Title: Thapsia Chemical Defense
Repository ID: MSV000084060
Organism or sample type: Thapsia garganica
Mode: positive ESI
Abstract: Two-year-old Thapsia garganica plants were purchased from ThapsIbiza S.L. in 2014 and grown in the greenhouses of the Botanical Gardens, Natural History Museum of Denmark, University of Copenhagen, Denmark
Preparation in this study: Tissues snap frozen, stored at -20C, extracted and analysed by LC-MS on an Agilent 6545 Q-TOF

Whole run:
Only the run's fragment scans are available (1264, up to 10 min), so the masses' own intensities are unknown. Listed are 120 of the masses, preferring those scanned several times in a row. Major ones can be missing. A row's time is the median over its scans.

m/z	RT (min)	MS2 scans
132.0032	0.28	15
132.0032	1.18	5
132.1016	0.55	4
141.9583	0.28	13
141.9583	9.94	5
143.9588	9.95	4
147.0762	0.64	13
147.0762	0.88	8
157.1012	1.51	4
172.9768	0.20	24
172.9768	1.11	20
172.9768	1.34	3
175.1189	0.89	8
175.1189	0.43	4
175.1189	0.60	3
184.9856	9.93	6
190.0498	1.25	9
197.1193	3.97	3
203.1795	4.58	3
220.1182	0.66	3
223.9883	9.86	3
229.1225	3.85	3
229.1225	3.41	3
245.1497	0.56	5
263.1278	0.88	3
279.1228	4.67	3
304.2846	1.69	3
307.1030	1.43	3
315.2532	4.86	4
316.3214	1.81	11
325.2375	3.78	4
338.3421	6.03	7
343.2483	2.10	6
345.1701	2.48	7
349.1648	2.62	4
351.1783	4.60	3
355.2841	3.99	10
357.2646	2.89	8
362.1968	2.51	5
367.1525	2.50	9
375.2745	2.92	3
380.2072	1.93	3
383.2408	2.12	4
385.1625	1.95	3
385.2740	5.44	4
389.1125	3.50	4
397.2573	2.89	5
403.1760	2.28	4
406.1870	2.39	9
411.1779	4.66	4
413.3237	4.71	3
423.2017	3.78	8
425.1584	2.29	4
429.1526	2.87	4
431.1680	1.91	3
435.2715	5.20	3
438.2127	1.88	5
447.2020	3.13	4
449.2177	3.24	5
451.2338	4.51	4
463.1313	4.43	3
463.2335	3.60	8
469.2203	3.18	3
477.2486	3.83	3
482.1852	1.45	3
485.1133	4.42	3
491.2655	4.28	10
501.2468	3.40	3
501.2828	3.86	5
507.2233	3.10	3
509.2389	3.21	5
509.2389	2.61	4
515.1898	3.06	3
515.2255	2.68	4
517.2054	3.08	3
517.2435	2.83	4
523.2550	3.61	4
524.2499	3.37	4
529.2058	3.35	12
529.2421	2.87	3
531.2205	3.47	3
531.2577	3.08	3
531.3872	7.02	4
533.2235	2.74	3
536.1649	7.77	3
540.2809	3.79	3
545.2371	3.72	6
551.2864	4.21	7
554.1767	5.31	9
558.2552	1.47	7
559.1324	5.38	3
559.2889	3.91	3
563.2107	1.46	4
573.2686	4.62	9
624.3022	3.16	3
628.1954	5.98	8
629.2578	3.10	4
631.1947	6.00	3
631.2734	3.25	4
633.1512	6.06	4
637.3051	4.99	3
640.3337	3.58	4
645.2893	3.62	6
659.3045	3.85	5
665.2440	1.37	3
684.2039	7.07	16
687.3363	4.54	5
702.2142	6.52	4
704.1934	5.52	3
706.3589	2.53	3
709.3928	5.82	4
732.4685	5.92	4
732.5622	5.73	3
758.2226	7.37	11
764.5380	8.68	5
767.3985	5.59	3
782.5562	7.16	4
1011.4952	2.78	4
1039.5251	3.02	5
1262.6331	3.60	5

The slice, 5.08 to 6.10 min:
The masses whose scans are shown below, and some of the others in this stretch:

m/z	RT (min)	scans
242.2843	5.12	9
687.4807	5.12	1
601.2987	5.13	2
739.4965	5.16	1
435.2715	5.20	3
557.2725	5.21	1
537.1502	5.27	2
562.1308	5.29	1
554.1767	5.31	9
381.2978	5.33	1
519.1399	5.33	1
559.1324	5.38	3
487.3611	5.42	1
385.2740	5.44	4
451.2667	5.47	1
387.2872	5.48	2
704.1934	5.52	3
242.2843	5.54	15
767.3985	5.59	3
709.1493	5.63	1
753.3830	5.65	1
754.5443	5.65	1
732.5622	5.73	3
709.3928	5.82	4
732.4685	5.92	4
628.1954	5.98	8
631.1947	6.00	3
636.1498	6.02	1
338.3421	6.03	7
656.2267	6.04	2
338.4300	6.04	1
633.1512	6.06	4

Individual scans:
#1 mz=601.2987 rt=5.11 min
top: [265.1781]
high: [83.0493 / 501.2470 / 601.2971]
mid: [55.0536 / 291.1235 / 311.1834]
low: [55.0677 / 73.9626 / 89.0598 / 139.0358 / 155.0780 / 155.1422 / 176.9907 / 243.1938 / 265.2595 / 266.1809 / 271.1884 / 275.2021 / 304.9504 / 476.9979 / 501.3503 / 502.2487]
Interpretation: Likely formula C31H46O10 ([M+Na]+, ion C31H46NaO10+). (p = 0.92).
Fragment ions: 55.0536 C4H7+; 83.0493 C5H7O+; 243.1938 C14H27O3+; 291.1235 C16H19O5+; 601.2971 C31H46NaO10+ (precursor)
Structure candidates for C31H46O10 [M+Na]+, most likely first: CC=C(C)C(=O)OC(c1cc(OC)c2c(c1)OCO2)C(C)OC(=O)C(C)(O)C(C)OC(=O)CCCCCCCCC (in silico), p=0.22; something else, p=0.78

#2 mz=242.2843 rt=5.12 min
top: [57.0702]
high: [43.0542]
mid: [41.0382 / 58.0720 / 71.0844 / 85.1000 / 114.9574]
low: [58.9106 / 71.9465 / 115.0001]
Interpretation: Ion formula C16H36N+; adduct and structure open. (p = 1.00). Likely class: Organonitrogen compounds.
Fragment ions: 41.0382 C3H5+; 43.0542 C3H7+; 57.0702 C4H9+; 71.0844 C5H11+; 85.1000 C6H13+

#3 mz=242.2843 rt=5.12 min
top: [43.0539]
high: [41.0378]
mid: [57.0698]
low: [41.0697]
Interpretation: Ion formula C16H36N+; adduct and structure open. (p = 1.00).
Fragment ions: 41.0378 C3H5+; 43.0539 C3H7+; 57.0698 C4H9+

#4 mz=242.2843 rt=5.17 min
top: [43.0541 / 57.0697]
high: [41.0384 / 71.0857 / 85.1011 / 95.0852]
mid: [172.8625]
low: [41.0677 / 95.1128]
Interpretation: Ion formula C16H36N+; adduct and structure open. (p = 1.00).
Fragment ions: 41.0384 C3H5+; 43.0541 C3H7+; 57.0697 C4H9+; 71.0857 C5H11+; 85.1011 C6H13+

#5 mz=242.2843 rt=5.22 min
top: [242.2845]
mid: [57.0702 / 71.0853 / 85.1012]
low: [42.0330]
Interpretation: Ion formula C16H36N+; adduct and structure open. (p = 1.00). Likely class: Organonitrogen compounds.
Fragment ions: 57.0702 C4H9+; 71.0853 C5H11+; 85.1012 C6H13+; 242.2845 C16H36N+ (precursor)

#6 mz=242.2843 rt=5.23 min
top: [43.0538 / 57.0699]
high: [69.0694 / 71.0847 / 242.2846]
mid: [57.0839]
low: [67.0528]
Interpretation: Ion formula C16H36N+; adduct and structure open. (p = 1.00).
Fragment ions: 43.0538 C3H7+; 57.0699 C4H9+; 69.0694 C5H9+; 71.0847 C5H11+; 242.2846 C16H36N+ (precursor)

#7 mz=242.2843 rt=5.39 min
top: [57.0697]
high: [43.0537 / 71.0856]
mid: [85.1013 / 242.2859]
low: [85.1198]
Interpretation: Ion formula C16H36N+; adduct and structure open. (p = 1.00).
Fragment ions: 43.0537 C3H7+; 57.0697 C4H9+; 71.0856 C5H11+; 85.1013 C6H13+; 242.2859 C16H36N+ (precursor)

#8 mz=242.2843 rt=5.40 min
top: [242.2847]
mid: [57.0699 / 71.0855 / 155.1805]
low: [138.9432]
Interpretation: Ion formula C16H36N+; adduct and structure open. (p = 1.00).
Fragment ions: 57.0699 C4H9+; 71.0855 C5H11+; 242.2847 C16H36N+ (precursor)

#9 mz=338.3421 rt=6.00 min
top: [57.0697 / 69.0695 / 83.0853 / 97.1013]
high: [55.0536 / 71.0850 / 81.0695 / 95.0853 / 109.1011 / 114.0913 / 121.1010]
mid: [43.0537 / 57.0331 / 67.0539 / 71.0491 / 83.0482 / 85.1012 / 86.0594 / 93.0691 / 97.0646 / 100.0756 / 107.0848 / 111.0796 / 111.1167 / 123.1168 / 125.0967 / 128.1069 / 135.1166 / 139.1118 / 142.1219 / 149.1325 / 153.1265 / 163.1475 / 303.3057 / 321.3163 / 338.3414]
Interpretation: Likely formula C22H43NO ([M+H]+, ion C22H44NO+). (p = 0.93).
Fragment ions: 43.0537 C3H7+; 55.0536 C4H7+; 57.0331 C3H5O+; 57.0697 C4H9+; 67.0539 C5H7+; 69.0695 C5H9+; 71.0491 C4H7O+; 71.0850 C5H11+; 81.0695 C6H9+; 83.0482 C5H7O+; 83.0853 C6H11+; 85.1012 C6H13+; 86.0594 C4H8NO+; 93.0691 C7H9+; 95.0853 C7H11+; 97.0646 C6H9O+; 97.1013 C7H13+; 100.0756 C5H10NO+; 107.0848 C8H11+; 109.1011 C8H13+; 111.0796 C7H11O+; 111.1167 C8H15+; 114.0913 C6H12NO+; 121.1010 C9H13+; 123.1168 C9H15+; 125.0967 C8H13O+; 128.1069 C7H14NO+; 135.1166 C10H15+; 139.1118 C9H15O+; 142.1219 C8H16NO+; 149.1325 C11H17+; 153.1265 C10H17O+; 163.1475 C12H19+; 303.3057 C22H39+ (H2O + NH3 lost); 321.3163 C22H41O+ (NH3 lost); 338.3414 C22H44NO+ (precursor)

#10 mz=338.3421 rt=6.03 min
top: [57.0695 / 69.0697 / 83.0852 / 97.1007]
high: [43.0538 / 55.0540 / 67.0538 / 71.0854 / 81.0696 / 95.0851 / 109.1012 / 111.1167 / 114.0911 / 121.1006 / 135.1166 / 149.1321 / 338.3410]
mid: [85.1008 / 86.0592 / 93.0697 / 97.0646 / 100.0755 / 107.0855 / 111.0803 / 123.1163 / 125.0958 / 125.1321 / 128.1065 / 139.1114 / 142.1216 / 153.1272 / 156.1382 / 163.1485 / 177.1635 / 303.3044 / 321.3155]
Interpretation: Likely formula C22H43NO ([M+H]+, ion C22H44NO+). (p = 0.93).
Fragment ions: 43.0538 C3H7+; 55.0540 C4H7+; 57.0695 C4H9+; 67.0538 C5H7+; 69.0697 C5H9+; 71.0854 C5H11+; 81.0696 C6H9+; 83.0852 C6H11+; 85.1008 C6H13+; 86.0592 C4H8NO+; 93.0697 C7H9+; 95.0851 C7H11+; 97.0646 C6H9O+; 97.1007 C7H13+; 100.0755 C5H10NO+; 107.0855 C8H11+; 109.1012 C8H13+; 111.0803 C7H11O+; 111.1167 C8H15+; 114.0911 C6H12NO+; 121.1006 C9H13+; 123.1163 C9H15+; 125.0958 C8H13O+; 125.1321 C9H17+; 128.1065 C7H14NO+; 135.1166 C10H15+; 139.1114 C9H15O+; 142.1216 C8H16NO+; 149.1321 C11H17+; 153.1272 C10H17O+; 156.1382 C9H18NO+; 163.1485 C12H19+; 177.1635 C13H21+; 303.3044 C22H39+ (H2O + NH3 lost); 321.3155 C22H41O+ (NH3 lost); 338.3410 C22H44NO+ (precursor)

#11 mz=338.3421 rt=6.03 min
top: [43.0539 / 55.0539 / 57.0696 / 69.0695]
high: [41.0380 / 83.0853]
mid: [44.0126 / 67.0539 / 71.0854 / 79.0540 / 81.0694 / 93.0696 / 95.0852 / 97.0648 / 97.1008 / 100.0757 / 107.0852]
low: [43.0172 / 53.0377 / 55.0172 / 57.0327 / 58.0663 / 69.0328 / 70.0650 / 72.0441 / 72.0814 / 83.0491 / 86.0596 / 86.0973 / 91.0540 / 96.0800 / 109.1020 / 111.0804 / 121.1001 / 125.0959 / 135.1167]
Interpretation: A weak lead: FA 22:1 amide, C22H43NO, [M+H]+. (p = 0.50).
Fragment ions: 41.0380 C3H5+; 43.0172 C2H3O+; 43.0539 C3H7+; 44.0126 CH2NO+; 55.0539 C4H7+; 57.0696 C4H9+; 67.0539 C5H7+; 69.0695 C5H9+; 71.0854 C5H11+; 72.0441 C3H6NO+; 72.0814 C4H10N+; 79.0540 C6H7+; 81.0694 C6H9+; 83.0491 C5H7O+; 83.0853 C6H11+; 86.0596 C4H8NO+; 93.0696 C7H9+; 95.0852 C7H11+; 97.0648 C6H9O+; 97.1008 C7H13+; 100.0757 C5H10NO+; 107.0852 C8H11+; 109.1020 C8H13+; 111.0804 C7H11O+; 125.0959 C8H13O+

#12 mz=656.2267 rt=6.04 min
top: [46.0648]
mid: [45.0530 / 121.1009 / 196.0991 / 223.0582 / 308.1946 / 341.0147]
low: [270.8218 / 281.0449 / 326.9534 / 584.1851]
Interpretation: Fragments with one fitting formula: 121.1009 C9H13+, 46.0648 C2H8N+.

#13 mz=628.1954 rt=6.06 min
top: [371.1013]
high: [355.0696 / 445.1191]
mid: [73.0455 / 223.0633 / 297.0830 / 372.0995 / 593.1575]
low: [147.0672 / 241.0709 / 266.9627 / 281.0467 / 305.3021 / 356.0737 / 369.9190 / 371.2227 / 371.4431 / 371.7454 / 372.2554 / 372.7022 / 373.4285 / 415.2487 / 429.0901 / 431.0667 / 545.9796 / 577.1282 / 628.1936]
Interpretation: Reads as siloxane background ion. (p = 0.95)

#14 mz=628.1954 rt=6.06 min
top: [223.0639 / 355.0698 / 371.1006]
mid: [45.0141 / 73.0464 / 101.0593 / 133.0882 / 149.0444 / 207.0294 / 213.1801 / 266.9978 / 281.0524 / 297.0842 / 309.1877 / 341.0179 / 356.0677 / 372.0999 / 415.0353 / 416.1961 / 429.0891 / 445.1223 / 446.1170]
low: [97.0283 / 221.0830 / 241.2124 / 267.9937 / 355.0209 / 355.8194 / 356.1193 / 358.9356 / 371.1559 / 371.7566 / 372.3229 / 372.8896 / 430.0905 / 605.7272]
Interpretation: Reads as siloxane background ion. (p = 0.95)

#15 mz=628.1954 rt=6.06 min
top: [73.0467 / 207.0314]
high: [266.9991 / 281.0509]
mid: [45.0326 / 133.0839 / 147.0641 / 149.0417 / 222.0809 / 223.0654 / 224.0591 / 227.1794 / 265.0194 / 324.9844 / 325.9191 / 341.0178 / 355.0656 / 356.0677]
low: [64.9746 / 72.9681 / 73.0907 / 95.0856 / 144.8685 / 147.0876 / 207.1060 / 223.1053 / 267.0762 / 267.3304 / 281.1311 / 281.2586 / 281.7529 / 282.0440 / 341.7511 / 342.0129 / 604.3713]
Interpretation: Reads as siloxane background ion. (p = 0.95)

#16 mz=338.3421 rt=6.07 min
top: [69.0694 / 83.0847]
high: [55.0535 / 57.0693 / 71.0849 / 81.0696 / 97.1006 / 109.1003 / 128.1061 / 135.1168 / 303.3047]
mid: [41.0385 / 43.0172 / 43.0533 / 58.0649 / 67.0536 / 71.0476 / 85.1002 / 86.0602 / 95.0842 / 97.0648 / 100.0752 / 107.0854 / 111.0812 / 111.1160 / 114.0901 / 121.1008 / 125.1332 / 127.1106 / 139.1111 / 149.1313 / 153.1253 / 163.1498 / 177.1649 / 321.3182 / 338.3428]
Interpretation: A weak lead: FA 22:1 amide, C22H43NO, [M+H]+. (p = 0.57).
Fragment ions: 41.0385 C3H5+; 43.0172 C2H3O+; 43.0533 C3H7+; 55.0535 C4H7+; 57.0693 C4H9+; 58.0649 C3H8N+; 67.0536 C5H7+; 69.0694 C5H9+; 71.0849 C5H11+; 81.0696 C6H9+; 83.0847 C6H11+; 85.1002 C6H13+; 86.0602 C4H8NO+; 95.0842 C7H11+; 97.0648 C6H9O+; 97.1006 C7H13+; 100.0752 C5H10NO+; 107.0854 C8H11+; 109.1003 C8H13+; 111.0812 C7H11O+; 111.1160 C8H15+; 114.0901 C6H12NO+; 121.1008 C9H13+; 125.1332 C9H17+; 127.1106 C8H15O+; 128.1061 C7H14NO+; 135.1168 C10H15+; 139.1111 C9H15O+; 149.1313 C11H17+; 303.3047 C22H39+ (H2O + NH3 lost); 338.3428 C22H44NO+ (precursor)

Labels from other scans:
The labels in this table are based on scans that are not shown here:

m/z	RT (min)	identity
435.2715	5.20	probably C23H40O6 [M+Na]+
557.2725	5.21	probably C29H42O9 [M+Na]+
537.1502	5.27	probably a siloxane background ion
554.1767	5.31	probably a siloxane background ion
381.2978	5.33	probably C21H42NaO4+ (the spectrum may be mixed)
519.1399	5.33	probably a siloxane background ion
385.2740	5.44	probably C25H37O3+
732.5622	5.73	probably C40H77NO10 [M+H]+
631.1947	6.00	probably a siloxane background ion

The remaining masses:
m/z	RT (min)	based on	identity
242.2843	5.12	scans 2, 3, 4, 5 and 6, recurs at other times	C16H36N+ (perhaps background, or a peak's tail)
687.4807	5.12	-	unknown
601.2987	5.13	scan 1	probably C31H46O10 [M+Na]+
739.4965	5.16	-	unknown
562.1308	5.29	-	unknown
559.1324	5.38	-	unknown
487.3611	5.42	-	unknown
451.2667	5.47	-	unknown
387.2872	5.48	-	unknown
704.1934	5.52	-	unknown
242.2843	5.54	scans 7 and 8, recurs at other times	C16H36N+ (perhaps background, or a peak's tail)
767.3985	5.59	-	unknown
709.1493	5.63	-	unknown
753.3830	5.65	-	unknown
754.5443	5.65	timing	probably [M+Na]+ of the molecule that gives 732.5622 (C40H77NO10)
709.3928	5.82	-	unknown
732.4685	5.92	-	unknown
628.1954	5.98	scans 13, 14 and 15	probably a siloxane background ion
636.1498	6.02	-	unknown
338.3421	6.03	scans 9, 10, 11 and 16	tentatively FA 22:1 amide, C22H43NO [M+H]+, usually a lab contaminant
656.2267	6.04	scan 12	unknown
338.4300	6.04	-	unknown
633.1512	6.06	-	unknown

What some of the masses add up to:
- At 5.73 min, 2 masses probably come from one molecule, C40H77NO10: 732.5622 [M+H]+ and 754.5443 [M+Na]+.